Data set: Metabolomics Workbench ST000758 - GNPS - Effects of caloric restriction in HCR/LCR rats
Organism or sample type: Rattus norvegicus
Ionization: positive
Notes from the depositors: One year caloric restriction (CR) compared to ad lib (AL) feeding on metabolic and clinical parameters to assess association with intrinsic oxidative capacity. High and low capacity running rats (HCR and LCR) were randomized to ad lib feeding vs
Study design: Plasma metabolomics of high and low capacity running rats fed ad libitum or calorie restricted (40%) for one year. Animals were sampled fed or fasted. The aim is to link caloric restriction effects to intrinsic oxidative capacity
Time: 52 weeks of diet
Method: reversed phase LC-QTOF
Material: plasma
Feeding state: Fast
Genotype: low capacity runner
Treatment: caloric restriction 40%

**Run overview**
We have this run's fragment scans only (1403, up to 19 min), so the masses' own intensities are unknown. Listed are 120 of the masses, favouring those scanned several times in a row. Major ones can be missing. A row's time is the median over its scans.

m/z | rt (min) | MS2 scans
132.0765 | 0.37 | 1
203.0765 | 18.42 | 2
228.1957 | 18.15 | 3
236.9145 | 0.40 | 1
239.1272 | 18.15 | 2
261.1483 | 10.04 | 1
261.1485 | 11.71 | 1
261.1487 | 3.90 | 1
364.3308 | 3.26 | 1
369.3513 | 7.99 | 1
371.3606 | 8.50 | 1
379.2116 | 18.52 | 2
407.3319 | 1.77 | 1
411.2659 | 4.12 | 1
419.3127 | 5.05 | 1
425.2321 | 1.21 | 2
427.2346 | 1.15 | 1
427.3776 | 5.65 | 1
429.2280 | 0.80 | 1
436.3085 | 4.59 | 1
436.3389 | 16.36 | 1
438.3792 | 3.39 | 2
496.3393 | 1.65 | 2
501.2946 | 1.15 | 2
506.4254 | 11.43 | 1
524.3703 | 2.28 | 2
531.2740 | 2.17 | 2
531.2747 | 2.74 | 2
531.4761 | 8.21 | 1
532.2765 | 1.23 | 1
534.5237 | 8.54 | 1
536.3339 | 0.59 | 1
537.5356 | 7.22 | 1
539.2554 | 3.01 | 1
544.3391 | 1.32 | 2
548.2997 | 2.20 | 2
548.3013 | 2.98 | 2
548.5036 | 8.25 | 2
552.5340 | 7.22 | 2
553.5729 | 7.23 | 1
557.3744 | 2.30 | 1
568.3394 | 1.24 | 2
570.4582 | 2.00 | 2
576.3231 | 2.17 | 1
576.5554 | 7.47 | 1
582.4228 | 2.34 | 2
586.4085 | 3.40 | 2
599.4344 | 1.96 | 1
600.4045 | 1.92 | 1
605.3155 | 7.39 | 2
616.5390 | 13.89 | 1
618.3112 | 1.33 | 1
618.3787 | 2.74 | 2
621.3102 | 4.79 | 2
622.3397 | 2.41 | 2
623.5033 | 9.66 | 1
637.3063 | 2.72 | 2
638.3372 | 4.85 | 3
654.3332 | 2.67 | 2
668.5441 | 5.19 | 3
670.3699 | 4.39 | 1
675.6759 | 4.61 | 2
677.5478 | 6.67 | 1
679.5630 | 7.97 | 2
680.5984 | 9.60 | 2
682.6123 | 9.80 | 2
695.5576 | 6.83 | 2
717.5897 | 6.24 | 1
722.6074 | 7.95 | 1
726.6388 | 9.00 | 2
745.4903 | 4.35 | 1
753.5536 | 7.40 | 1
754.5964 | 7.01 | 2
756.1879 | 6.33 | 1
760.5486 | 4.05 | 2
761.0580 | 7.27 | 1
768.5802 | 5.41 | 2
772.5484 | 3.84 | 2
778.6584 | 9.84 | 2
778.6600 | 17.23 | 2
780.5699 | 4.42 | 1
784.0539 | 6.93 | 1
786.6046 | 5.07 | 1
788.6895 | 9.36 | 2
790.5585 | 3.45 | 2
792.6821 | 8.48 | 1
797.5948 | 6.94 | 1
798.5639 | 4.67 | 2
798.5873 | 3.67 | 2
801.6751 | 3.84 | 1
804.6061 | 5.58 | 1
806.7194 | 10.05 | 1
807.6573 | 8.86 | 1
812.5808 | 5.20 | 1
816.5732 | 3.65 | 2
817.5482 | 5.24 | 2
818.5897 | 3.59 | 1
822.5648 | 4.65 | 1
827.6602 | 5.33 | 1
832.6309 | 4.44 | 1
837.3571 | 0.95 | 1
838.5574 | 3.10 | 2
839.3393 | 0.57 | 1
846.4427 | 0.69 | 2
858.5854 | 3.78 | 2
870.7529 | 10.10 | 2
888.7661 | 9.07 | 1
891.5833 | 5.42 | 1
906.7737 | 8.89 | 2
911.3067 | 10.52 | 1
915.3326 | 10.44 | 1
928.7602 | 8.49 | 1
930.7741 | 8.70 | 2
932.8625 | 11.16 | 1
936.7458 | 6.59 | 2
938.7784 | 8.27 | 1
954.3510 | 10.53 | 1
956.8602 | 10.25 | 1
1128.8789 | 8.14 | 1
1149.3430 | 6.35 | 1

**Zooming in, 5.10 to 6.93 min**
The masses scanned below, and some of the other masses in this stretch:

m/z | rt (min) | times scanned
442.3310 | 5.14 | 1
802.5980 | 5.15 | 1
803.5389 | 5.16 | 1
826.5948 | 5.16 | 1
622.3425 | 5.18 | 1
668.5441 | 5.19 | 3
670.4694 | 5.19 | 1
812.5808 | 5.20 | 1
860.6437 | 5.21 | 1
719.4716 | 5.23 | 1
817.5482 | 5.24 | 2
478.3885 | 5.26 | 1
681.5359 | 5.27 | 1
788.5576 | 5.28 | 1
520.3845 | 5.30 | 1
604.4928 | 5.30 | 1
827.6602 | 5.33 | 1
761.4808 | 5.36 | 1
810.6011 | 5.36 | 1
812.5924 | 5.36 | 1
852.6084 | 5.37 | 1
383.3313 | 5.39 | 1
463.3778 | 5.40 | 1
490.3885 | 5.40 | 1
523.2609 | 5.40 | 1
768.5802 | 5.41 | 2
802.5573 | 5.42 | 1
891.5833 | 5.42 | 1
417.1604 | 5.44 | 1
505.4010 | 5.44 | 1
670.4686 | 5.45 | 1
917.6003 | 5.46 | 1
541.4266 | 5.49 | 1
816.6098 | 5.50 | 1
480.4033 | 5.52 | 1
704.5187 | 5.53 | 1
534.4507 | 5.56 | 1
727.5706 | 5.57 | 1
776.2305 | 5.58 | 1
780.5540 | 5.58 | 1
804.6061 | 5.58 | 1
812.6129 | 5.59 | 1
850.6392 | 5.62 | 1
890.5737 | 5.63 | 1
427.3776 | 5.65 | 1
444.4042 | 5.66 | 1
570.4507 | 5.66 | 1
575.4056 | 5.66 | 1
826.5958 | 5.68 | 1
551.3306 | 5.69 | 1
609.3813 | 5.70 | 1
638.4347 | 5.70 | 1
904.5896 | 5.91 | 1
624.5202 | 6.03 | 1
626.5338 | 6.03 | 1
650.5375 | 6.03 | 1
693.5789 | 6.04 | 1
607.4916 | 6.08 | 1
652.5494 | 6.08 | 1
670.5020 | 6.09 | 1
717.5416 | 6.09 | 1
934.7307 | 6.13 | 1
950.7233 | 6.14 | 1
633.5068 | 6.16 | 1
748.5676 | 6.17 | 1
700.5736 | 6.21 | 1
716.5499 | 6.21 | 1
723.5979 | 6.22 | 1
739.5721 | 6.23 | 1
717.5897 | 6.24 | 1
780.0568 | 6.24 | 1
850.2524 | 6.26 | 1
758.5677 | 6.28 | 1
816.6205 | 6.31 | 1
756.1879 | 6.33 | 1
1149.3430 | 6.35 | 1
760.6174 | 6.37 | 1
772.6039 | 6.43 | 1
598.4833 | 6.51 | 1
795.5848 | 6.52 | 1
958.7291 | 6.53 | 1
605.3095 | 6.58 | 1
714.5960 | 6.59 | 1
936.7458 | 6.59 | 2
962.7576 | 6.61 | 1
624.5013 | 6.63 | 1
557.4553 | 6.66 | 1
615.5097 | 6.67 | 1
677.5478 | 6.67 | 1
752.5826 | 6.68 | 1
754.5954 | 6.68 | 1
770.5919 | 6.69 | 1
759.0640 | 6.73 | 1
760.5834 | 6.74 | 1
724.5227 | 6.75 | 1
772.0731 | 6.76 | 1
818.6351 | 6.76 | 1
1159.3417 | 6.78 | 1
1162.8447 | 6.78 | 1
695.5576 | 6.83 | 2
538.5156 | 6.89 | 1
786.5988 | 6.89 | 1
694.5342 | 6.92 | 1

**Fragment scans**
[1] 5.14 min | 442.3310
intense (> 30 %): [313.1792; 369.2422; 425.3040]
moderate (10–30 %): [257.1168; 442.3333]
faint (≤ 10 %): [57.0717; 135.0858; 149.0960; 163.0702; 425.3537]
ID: The ion is C28H44NO3+. (p = 0.98).
Annotated peaks: m/z 149.0960 C10H13O+; m/z 257.1168 C16H17O3+; m/z 313.1792 C20H25O3+; m/z 369.2422 C24H33O3+ loss of C4H11N; m/z 425.3040 C28H41O3+ loss of NH3; m/z 442.3333 precursor

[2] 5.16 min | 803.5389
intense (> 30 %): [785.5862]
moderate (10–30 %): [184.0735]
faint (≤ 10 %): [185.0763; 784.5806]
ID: Best ion formula, uncertain: C46H77NO8P+. What was isolated is the M+1 isotope of that ion.

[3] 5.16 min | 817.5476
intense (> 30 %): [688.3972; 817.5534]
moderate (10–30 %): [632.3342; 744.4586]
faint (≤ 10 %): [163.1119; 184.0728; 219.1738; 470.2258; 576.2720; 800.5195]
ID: Best ion formula, uncertain: C48H73N4O7+. A better scan would help confirm this. (p = 0.71).
Annotated peaks: m/z 163.1119 C11H15O+; m/z 219.1738 C15H23O+; m/z 576.2720 C32H38N3O7+; m/z 632.3342 C36H46N3O7+; m/z 688.3972 C40H54N3O7+; m/z 744.4586 C44H62N3O7+ loss of C4H11N; m/z 800.5195 C48H70N3O7+ loss of NH3; m/z 817.5534 precursor

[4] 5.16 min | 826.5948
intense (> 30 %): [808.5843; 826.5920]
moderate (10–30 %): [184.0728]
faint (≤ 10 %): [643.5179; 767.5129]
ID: C46H85NO9P+; most likely C46H84NO9P as [M+H]+. No structure assigned. (p = 0.75).
Annotated peaks: m/z 184.0728 C5H15NO4P+; m/z 808.5843 C46H83NO8P+ loss of H2O; m/z 826.5920 precursor

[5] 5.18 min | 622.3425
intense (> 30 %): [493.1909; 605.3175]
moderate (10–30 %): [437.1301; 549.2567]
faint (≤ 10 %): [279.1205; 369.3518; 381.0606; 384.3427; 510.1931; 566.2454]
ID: Tentatively Bis (2,4-di-tert-butylphenyl) pentaerythritol diphosphite, CC(C)(C)c1ccc(OP2OCC3(CO2)COP(Oc2ccc(C(C)(C)C)cc2C(C)(C)C)OC3)c(C(C)(C)C)c1 (C33H50O6P2, [M+NH4]+). (p = 0.70).
Structure candidates for C33H50O6P2 [M+NH4]+, most likely first: 0.70 Bis (2,4-di-tert-butylphenyl) pentaerythritol diphosphite, CC(C)(C)c1ccc(OP2OCC3(CO2)COP(Oc2ccc(C(C)(C)C)cc2C(C)(C)C)OC3)c(C(C)(C)C)c1; 0.30 not listed
Annotated peaks: m/z 369.3518 C27H45+; m/z 437.1301 C21H27O6P2+; m/z 493.1909 C25H35O6P2+; m/z 549.2567 C29H43O6P2+ loss of C4H11N; m/z 605.3175 C33H51O6P2+ loss of NH3

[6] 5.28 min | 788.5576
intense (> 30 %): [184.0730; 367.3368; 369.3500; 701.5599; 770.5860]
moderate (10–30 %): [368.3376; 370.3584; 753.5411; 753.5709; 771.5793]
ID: ether phosphatidylcholine; PC O-38:8; C46H78NO7P; [M+H]+.
Annotated peaks: m/z 184.0730 C5H15NO4P+; m/z 367.3368 C27H43+

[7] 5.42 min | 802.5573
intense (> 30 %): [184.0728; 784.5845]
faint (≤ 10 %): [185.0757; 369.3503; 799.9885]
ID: Best ion formula, uncertain: C43H81NO10P+.

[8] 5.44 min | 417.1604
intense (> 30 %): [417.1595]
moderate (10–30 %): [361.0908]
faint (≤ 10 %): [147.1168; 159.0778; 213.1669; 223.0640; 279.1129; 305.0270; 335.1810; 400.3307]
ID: Low-mass fragments fit 147.1168 C11H15+.

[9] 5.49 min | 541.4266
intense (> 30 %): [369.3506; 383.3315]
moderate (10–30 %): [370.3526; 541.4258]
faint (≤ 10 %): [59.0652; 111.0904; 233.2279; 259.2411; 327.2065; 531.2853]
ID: The ion is C35H57O4+. (p = 0.98). Likely class: Steroids and steroid derivatives.
Annotated peaks: m/z 369.3506 C27H45+; m/z 383.3315 C27H43O+; m/z 541.4258 precursor

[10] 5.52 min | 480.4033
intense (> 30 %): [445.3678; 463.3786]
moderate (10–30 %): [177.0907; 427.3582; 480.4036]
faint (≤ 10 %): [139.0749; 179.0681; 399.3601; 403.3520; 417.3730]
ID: The ion is C29H54NO4+. (p = 1.00).
Annotated peaks: m/z 177.0907 C11H13O2+; m/z 417.3730 C28H49O2+ loss of CH5NO2; m/z 427.3582 C29H47O2+ loss of 2 H2O + NH3; m/z 445.3678 C29H49O3+ loss of H2O + NH3; m/z 463.3786 C29H51O4+ loss of NH3; m/z 480.4036 precursor

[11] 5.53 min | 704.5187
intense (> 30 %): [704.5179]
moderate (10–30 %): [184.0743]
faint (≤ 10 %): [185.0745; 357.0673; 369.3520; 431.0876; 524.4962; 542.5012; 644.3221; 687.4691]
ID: phosphatidylcholine; PC 30:1; C38H74NO8P; [M+H]+.
Annotated peaks: m/z 184.0743 C5H15NO4P+; m/z 369.3520 C27H45+; m/z 704.5179 precursor

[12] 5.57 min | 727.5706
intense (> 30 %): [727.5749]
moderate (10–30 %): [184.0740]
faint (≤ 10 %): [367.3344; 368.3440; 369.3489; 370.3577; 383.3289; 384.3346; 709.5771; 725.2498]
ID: Lipid: SM 36:3;O2 (C41H79N2O6P, [M+H]+). Only the total of carbons and double bonds is known.
Annotated peaks: m/z 184.0740 C5H15NO4P+; m/z 367.3344 C22H43N2O2+; m/z 369.3489 C22H45N2O2+; m/z 383.3289 C22H43N2O3+; m/z 727.5749 precursor

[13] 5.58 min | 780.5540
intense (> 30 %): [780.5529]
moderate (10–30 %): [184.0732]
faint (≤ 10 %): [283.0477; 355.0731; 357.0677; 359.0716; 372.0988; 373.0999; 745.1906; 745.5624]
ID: PC 36:5, C44H78NO8P, [M+H]+; phosphatidylcholine by its class-specific fragments. Only the total of carbons and double bonds is known.
Annotated peaks: m/z 184.0732 C5H15NO4P+; m/z 780.5529 precursor

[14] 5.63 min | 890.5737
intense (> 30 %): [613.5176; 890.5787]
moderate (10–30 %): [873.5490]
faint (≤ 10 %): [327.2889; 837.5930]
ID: Fragments are those of a phosphatidylinositol. Mass fits PI 37:4, C46H81O13P, as [M+NH4]+. Only the total of carbons and double bonds is known.
Annotated peaks: m/z 327.2889 C20H39O3+; m/z 613.5176 C40H69O4+; m/z 873.5490 C46H82O13P+ loss of NH3; m/z 890.5787 precursor

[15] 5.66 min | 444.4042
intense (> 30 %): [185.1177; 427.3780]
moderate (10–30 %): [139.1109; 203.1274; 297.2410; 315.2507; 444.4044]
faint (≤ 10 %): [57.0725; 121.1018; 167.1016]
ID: C26H54NO4+; most likely C26H50O4 as [M+NH4]+. No structure assigned. (p = 1.00). Likely class: Fatty Acyls.
Annotated peaks: m/z 121.1018 C9H13+; m/z 185.1177 C10H17O3+; m/z 203.1274 C10H19O4+; m/z 427.3780 C26H51O4+ loss of NH3; m/z 444.4044 precursor

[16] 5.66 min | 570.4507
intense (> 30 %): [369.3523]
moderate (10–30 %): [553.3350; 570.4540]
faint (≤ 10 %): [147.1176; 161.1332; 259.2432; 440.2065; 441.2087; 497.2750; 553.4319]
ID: Best ion formula, uncertain: C36H60NO4+. (p = 0.77). Likely class: Steroids and steroid derivatives.
Annotated peaks: m/z 369.3523 C27H45+; m/z 570.4540 precursor

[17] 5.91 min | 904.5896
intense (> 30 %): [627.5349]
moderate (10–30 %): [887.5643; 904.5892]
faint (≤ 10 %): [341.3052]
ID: C47H87NO13P+; most likely C47H83O13P as [M+NH4]+. No structure assigned. (p = 0.99). Likely class: Glycerophospholipids.
Annotated peaks: m/z 341.3052 C21H41O3+; m/z 627.5349 C41H71O4+; m/z 887.5643 C47H84O13P+ loss of NH3; m/z 904.5892 precursor

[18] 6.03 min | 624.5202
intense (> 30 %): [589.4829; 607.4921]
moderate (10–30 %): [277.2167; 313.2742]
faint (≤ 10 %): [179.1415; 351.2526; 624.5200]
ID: C37H70NO6+; most likely C37H66O6 as [M+NH4]+. No structure assigned. (p = 0.99). Likely class: Glycerolipids.
Annotated peaks: m/z 277.2167 C18H29O2+; m/z 313.2742 C19H37O3+; m/z 351.2526 C21H35O4+; m/z 589.4829 C37H65O5+ loss of H2O + NH3; m/z 607.4921 C37H67O6+ loss of NH3; m/z 624.5200 precursor

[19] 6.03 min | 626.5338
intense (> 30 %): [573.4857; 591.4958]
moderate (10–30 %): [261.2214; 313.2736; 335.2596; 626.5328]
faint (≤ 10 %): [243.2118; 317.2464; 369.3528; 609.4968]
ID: The ion is C37H72NO6+. (p = 0.96).
Annotated peaks: m/z 243.2118 C18H27+; m/z 261.2214 C18H29O+; m/z 313.2736 C19H37O3+; m/z 317.2464 C21H33O2+; m/z 335.2596 C21H35O3+; m/z 573.4857 C37H65O4+ loss of 2 H2O + NH3; m/z 626.5328 precursor

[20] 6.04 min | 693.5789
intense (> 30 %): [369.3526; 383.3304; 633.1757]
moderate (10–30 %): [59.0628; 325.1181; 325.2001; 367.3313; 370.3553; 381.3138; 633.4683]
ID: Best ion formula, uncertain: C46H77O4+.

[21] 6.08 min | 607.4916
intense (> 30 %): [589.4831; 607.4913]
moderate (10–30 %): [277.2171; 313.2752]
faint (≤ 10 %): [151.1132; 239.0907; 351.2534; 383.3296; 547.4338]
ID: Appears at about the same time as scan 18, and together they fit one molecule, C37H66O6, as [M+NH4]+ there and [M+H]+ here. That would make the ion C37H67O6+.
Annotated peaks: m/z 277.2171 C18H29O2+; m/z 313.2752 C19H37O3+; m/z 351.2534 C21H35O4+; m/z 589.4831 C37H65O5+ loss of H2O; m/z 607.4913 precursor

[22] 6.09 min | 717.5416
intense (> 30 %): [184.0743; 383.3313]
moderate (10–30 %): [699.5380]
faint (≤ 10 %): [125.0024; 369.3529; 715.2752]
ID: Candidate ion formulas, none certain: C39H77N2O7S+, score 0.09.

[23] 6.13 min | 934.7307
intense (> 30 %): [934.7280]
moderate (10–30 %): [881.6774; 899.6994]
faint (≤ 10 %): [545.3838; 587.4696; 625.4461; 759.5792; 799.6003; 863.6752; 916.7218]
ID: Mass differences fit H2O to 916.7218, H2O + NH3 to 899.6994.

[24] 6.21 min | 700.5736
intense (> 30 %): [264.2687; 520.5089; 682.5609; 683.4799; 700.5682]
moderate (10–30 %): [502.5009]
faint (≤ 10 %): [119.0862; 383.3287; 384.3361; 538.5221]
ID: The fragments point to hexosylceramide: HexCer 18:1;O2/16:0, C40H77NO8, [M+H]+. Double-bond positions are not determined.
Annotated peaks: m/z 119.0862 C9H11+; m/z 264.2687 C18H34N+; m/z 502.5009 C34H64NO+; m/z 520.5089 C34H66NO2+; m/z 538.5221 C34H68NO3+; m/z 682.5609 C40H76NO7+ loss of H2O; m/z 700.5682 precursor

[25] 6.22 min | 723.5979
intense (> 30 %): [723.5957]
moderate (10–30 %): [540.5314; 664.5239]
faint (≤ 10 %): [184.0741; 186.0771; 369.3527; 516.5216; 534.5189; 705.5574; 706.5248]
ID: Best ion formula, uncertain: C45H79N4OS+. A better scan would help confirm this. (p = 0.80).
Annotated peaks: m/z 369.3527 C27H45+; m/z 540.5314 C33H70N3S+; m/z 664.5239 C42H70N3OS+ loss of C3H9N; m/z 723.5957 precursor

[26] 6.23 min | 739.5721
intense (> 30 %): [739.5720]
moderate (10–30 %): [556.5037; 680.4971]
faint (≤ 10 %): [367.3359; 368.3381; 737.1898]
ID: C40H81N2NaO6P+; most likely C40H81N2O6P as [M+Na]+. No structure assigned. (p = 0.88). Likely class: Sphingolipids.
Annotated peaks: m/z 680.4971 C37H72NNaO6P+ loss of C3H9N; m/z 739.5720 precursor

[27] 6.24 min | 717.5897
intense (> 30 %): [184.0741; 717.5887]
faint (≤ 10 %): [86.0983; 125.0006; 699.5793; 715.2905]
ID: Comes out with scan 26, and the two masses fit one molecule, C40H81N2O6P, as [M+Na]+ there and [M+H]+ here. SM 35:1;O2, C40H81N2O6P, [M+H]+; sphingomyelin by its class-specific fragments.
Annotated peaks: m/z 125.0006 C2H6O4P+; m/z 184.0741 C5H15NO4P+; m/z 699.5793 C40H80N2O5P+ loss of H2O; m/z 717.5887 precursor

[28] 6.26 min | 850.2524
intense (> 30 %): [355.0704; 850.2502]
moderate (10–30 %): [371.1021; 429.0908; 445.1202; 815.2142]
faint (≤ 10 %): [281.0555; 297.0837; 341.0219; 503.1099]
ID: Reads as siloxane background ion. (p = 0.95)

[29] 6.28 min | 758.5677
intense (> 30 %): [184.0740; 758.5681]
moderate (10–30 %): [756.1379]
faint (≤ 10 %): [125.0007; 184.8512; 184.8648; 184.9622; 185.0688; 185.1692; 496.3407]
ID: Lipid: PC 34:2 (C42H80NO8P, [M+H]+).
Annotated peaks: m/z 125.0007 C2H6O4P+; m/z 184.0740 C5H15NO4P+; m/z 185.0688 C8H11NO4+•; m/z 496.3407 C24H51NO7P+; m/z 758.5681 precursor

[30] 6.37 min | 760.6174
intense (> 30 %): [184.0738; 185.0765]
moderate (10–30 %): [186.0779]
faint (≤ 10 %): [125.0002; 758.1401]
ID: Level 3: PC O-35:1 | C43H86NO7P | [M+H]+.
Annotated peaks: m/z 184.0738 C5H15NO4P+

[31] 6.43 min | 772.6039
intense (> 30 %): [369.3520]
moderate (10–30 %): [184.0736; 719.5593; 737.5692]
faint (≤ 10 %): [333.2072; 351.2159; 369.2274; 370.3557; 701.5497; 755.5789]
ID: Mass differences fit H2O + NH3 to 737.5692. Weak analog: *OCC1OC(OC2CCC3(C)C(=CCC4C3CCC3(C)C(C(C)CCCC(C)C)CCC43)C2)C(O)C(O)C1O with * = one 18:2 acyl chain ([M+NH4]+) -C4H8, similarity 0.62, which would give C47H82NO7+.

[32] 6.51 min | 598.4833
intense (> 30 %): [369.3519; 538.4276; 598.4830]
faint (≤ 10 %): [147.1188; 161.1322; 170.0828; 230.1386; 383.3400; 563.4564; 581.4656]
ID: C38H64NO4+; most likely C38H63NO4 as [M+H]+. No structure assigned. (p = 0.81). Likely class: Steroids and steroid derivatives.
Annotated peaks: m/z 161.1322 C12H17+; m/z 230.1386 C11H20NO4+; m/z 369.3519 C27H45+; m/z 538.4276 C35H56NO3+ loss of C3H8O; m/z 598.4830 precursor

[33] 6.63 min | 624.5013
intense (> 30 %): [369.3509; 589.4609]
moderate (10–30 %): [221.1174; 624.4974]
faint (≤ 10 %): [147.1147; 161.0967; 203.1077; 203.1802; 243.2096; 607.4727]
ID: C40H66NO4+; most likely C40H62O4 as [M+NH4]+. No structure assigned. (p = 0.96). Likely class: Steroids and steroid derivatives.
Structure candidates for C40H62O4 [M+NH4]+, most likely first: 0.11 CC(C)CCCC(C)C1CCC2C3CC=C4CC(OC(=O)CCCCOC(=O)C5CC6C=CC5C6)CCC4(C)C3CCC12C; 0.89 not listed
Annotated peaks: m/z 221.1174 C13H17O3+; m/z 369.3509 C27H45+; m/z 589.4609 C40H61O3+ loss of H2O + NH3; m/z 607.4727 C40H63O4+ loss of NH3; m/z 624.4974 precursor

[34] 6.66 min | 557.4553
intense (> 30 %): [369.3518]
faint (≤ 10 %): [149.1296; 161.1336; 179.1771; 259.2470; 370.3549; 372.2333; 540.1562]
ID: Best ion formula, uncertain: C36H61O4+. A better scan would help confirm this. (p = 0.84).
Annotated peaks: m/z 161.1336 C12H17+; m/z 369.3518 C27H45+

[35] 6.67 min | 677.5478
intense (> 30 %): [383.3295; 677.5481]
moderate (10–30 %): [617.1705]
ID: Candidate ion formulas, none certain: C45H73O4+, score 0.27.

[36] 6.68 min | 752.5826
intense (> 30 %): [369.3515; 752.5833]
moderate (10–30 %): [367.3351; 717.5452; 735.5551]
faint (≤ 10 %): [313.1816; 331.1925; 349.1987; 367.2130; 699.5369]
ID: C47H78NO6+; most likely C47H74O6 as [M+NH4]+. No structure assigned. (p = 0.96). Likely class: Steroids and steroid derivatives.
Annotated peaks: m/z 331.1925 C20H27O4+; m/z 367.2130 C20H31O6+; m/z 367.3351 C27H43+; m/z 369.3515 C27H45+; m/z 699.5369 C47H71O4+ loss of 2 H2O + NH3; m/z 717.5452 C47H73O5+ loss of H2O + NH3; m/z 735.5551 C47H75O6+ loss of NH3; m/z 752.5833 precursor

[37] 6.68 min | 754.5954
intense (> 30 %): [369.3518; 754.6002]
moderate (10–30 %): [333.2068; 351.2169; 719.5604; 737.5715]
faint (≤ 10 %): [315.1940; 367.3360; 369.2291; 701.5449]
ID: C47H80NO6+; most likely C47H76O6 as [M+NH4]+. No structure assigned. (p = 1.00). Likely class: Steroids and steroid derivatives.
Structure candidates for C47H76O6 [M+NH4]+, most likely first: 0.09 CCCCCC(C=CC1C2CC(OO2)C1CC=CCCCC(=O)OC1CCC2(C)C(=CCC3C2CCC2(C)C(C(C)CCCC(C)C)CCC32)C1)OO; 0.08 CCCCCC(O)C=CC1C(=O)CC(O)C1CC(=O)CCCCC(=O)OC1CCC2(C)C(=CCC3C2CCC2(C)C(C(C)CCCC(C)C)CCC32)C1 (in silico); 0.06 CCCCCC=CCC(C=CC1C2CC(OO2)C1CCCC(=O)OC1CCC2(C)C(=CCC3C2CCC2(C)C(C(C)CCCC(C)C)CCC32)C1)OO; 0.04 CCCCCC=CC=CC1CC(C(CC=CCCCC(=O)OC2CCC3(C)C(=CCC4C3CCC3(C)C(C(C)CCCC(C)C)CCC43)C2)OO)OO1; 0.73 not listed
Annotated peaks: m/z 333.2068 C20H29O4+; m/z 351.2169 C20H31O5+; m/z 367.3360 C27H43+; m/z 369.2291 C20H33O6+; m/z 369.3518 C27H45+; m/z 719.5604 C47H75O5+ loss of H2O + NH3; m/z 737.5715 C47H77O6+ loss of NH3; m/z 754.6002 precursor

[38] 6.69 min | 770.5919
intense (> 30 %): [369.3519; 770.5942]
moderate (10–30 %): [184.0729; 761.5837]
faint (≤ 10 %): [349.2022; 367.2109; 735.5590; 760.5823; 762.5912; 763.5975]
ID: C47H80NO7+; most likely C47H76O7 as [M+NH4]+. No structure assigned. (p = 0.84). Likely class: Steroids and steroid derivatives.
Annotated peaks: m/z 349.2022 C20H29O5+; m/z 367.2109 C20H31O6+; m/z 369.3519 C27H45+; m/z 735.5590 C47H75O6+ loss of H2O + NH3; m/z 770.5942 precursor

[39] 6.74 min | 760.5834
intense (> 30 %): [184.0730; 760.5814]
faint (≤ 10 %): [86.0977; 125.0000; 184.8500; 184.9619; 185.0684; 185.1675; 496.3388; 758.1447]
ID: Fragments are those of a phosphatidylcholine. Mass fits PC 34:1, C42H82NO8P, as [M+H]+. Only the total of carbons and double bonds is known.
Annotated peaks: m/z 125.0000 C2H6O4P+; m/z 184.0730 C5H15NO4P+; m/z 496.3388 C24H51NO7P+; m/z 760.5814 precursor

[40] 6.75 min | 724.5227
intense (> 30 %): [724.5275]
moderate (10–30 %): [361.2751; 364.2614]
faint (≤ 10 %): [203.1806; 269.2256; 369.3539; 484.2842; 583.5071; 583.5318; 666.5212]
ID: Tentatively the lipid PE O-36:5 (C41H74NO7P, [M+H]+). (p = 0.57).
Annotated peaks: m/z 203.1806 C15H23+; m/z 269.2256 C20H29+; m/z 361.2751 C23H37O3+; m/z 364.2614 C18H39NO4P+; m/z 369.3539 C27H45+; m/z 484.2842 C25H43NO6P+; m/z 583.5071 C39H67O3+; m/z 666.5212 C39H73NO5P+ loss of C2H2O2; m/z 724.5275 precursor

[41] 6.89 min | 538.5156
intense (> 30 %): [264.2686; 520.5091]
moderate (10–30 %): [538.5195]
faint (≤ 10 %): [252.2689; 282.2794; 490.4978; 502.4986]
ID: ceramide; Cer 18:1;O2/16:0; C34H67NO3; [M+H]+. Double-bond positions are not determined.
Annotated peaks: m/z 252.2689 C17H34N+; m/z 264.2686 C18H34N+; m/z 282.2794 C18H36NO+; m/z 502.4986 C34H64NO+ loss of 2 H2O; m/z 520.5091 C34H66NO2+ loss of H2O; m/z 538.5195 precursor

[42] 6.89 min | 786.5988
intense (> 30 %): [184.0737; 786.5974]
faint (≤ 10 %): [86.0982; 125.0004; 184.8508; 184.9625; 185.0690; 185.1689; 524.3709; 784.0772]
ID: [M+H]+ of PC 36:2, C44H84NO8P (rule-based lipid annotation). Only the total of carbons and double bonds is known.
Annotated peaks: m/z 125.0004 C2H6O4P+; m/z 184.0737 C5H15NO4P+; m/z 524.3709 C26H55NO7P+; m/z 786.5974 precursor

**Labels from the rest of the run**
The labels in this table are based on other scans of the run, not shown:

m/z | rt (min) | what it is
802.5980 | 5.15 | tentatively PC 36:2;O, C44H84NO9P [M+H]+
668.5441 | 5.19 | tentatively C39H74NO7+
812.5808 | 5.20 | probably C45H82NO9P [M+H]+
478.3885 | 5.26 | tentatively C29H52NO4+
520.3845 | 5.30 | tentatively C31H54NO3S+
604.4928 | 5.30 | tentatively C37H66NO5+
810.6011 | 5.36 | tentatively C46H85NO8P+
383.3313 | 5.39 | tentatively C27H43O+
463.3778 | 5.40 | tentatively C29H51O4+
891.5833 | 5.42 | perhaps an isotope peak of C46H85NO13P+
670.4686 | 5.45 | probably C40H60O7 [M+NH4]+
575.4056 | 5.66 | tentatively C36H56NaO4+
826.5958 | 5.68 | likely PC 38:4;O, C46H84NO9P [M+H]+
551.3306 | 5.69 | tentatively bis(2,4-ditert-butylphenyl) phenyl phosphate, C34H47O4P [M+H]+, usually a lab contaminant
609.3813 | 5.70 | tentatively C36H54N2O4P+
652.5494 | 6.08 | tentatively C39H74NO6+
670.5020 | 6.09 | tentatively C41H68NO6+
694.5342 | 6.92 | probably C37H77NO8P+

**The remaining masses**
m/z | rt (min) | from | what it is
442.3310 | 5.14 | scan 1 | C28H44NO3+
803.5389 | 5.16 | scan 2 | perhaps an isotope peak of C46H77NO8P+
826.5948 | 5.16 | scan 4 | probably C46H84NO9P [M+H]+
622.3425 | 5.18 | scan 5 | tentatively Bis (2,4-di-tert-butylphenyl) pentaerythritol diphosphite, C33H50O6P2 [M+NH4]+, usually a lab contaminant
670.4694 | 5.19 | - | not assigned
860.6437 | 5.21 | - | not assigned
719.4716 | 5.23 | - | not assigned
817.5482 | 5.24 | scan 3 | tentatively C48H73N4O7+
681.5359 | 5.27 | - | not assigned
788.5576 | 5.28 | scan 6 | PC O-38:8, C46H78NO7P [M+H]+
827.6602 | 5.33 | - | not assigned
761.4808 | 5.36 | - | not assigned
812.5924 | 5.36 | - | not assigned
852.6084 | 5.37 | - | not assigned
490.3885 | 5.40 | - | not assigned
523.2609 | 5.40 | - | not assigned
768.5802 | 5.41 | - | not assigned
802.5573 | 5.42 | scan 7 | tentatively C43H81NO10P+
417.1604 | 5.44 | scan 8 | not assigned
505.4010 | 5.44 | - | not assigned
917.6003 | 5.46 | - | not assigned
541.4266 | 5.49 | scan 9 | C35H57O4+
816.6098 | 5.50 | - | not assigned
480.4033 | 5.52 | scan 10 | C29H54NO4+
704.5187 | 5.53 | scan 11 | PC 30:1, C38H74NO8P [M+H]+
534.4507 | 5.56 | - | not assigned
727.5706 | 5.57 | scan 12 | SM 36:3;O2, C41H79N2O6P [M+H]+
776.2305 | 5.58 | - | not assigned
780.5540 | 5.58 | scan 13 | PC 36:5, C44H78NO8P [M+H]+
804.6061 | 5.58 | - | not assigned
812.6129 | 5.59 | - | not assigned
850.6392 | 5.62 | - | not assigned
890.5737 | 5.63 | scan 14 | PI 37:4, C46H81O13P [M+NH4]+
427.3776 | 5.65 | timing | probably [M+H]+ of the molecule that gives 444.4042 (C26H50O4)
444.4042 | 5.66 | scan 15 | probably C26H50O4 [M+NH4]+
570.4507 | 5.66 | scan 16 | tentatively C36H60NO4+
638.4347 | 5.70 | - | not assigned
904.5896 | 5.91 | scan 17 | probably C47H83O13P [M+NH4]+
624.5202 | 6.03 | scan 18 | probably C37H66O6 [M+NH4]+
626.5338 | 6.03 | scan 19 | C37H72NO6+
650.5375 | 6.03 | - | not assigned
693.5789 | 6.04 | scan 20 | tentatively C46H77O4+
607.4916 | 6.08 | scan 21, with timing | probably [M+H]+ of the molecule that gives 624.5202 (C37H66O6)
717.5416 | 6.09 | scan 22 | not assigned
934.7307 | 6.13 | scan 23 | not assigned
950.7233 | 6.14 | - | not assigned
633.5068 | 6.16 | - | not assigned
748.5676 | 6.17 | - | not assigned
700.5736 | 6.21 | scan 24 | HexCer 18:1;O2/16:0, C40H77NO8 [M+H]+
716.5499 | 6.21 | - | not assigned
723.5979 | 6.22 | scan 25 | tentatively C45H79N4OS+
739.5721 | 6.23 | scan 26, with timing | probably [M+Na]+ of the molecule that gives 717.5897 (SM 35:1;O2)
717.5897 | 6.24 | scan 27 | SM 35:1;O2, C40H81N2O6P [M+H]+
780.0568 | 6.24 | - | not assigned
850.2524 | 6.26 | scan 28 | probably a siloxane background ion
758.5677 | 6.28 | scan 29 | PC 34:2, C42H80NO8P [M+H]+
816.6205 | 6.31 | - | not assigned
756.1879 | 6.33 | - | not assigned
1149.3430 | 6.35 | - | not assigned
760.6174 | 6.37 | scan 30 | PC O-35:1, C43H86NO7P [M+H]+
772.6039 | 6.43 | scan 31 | not assigned
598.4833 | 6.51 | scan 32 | probably C38H63NO4 [M+H]+
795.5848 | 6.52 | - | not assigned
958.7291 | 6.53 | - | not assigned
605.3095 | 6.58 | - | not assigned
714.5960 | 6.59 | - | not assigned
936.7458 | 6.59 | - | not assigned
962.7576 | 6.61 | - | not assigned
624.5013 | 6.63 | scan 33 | probably C40H62O4 [M+NH4]+
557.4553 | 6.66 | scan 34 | tentatively C36H61O4+
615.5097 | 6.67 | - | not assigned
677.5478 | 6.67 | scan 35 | not assigned
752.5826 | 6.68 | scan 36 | probably C47H74O6 [M+NH4]+
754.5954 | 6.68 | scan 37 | probably C47H76O6 [M+NH4]+
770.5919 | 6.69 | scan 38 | probably C47H76O7 [M+NH4]+
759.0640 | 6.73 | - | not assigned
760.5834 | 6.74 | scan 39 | PC 34:1, C42H82NO8P [M+H]+
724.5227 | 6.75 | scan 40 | tentatively PE O-36:5, C41H74NO7P [M+H]+
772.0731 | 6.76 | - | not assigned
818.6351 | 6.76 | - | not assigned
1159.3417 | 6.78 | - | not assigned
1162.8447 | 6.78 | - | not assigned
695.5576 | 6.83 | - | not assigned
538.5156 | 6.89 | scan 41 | Cer 18:1;O2/16:0, C34H67NO3 [M+H]+
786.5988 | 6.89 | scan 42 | PC 36:2, C44H84NO8P [M+H]+

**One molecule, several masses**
- At 5.66 min, 2 masses probably come from one molecule, C26H50O4: 444.4042 [M+NH4]+ and 427.3776 [M+H]+.
- At 6.03 min, 2 masses probably come from one molecule, C37H66O6: 624.5202 [M+NH4]+ and 607.4916 [M+H]+.
- At 6.24 min, 2 masses probably come from one molecule, SM 35:1;O2 (C40H81N2O6P): 717.5897 [M+H]+ and 739.5721 [M+Na]+.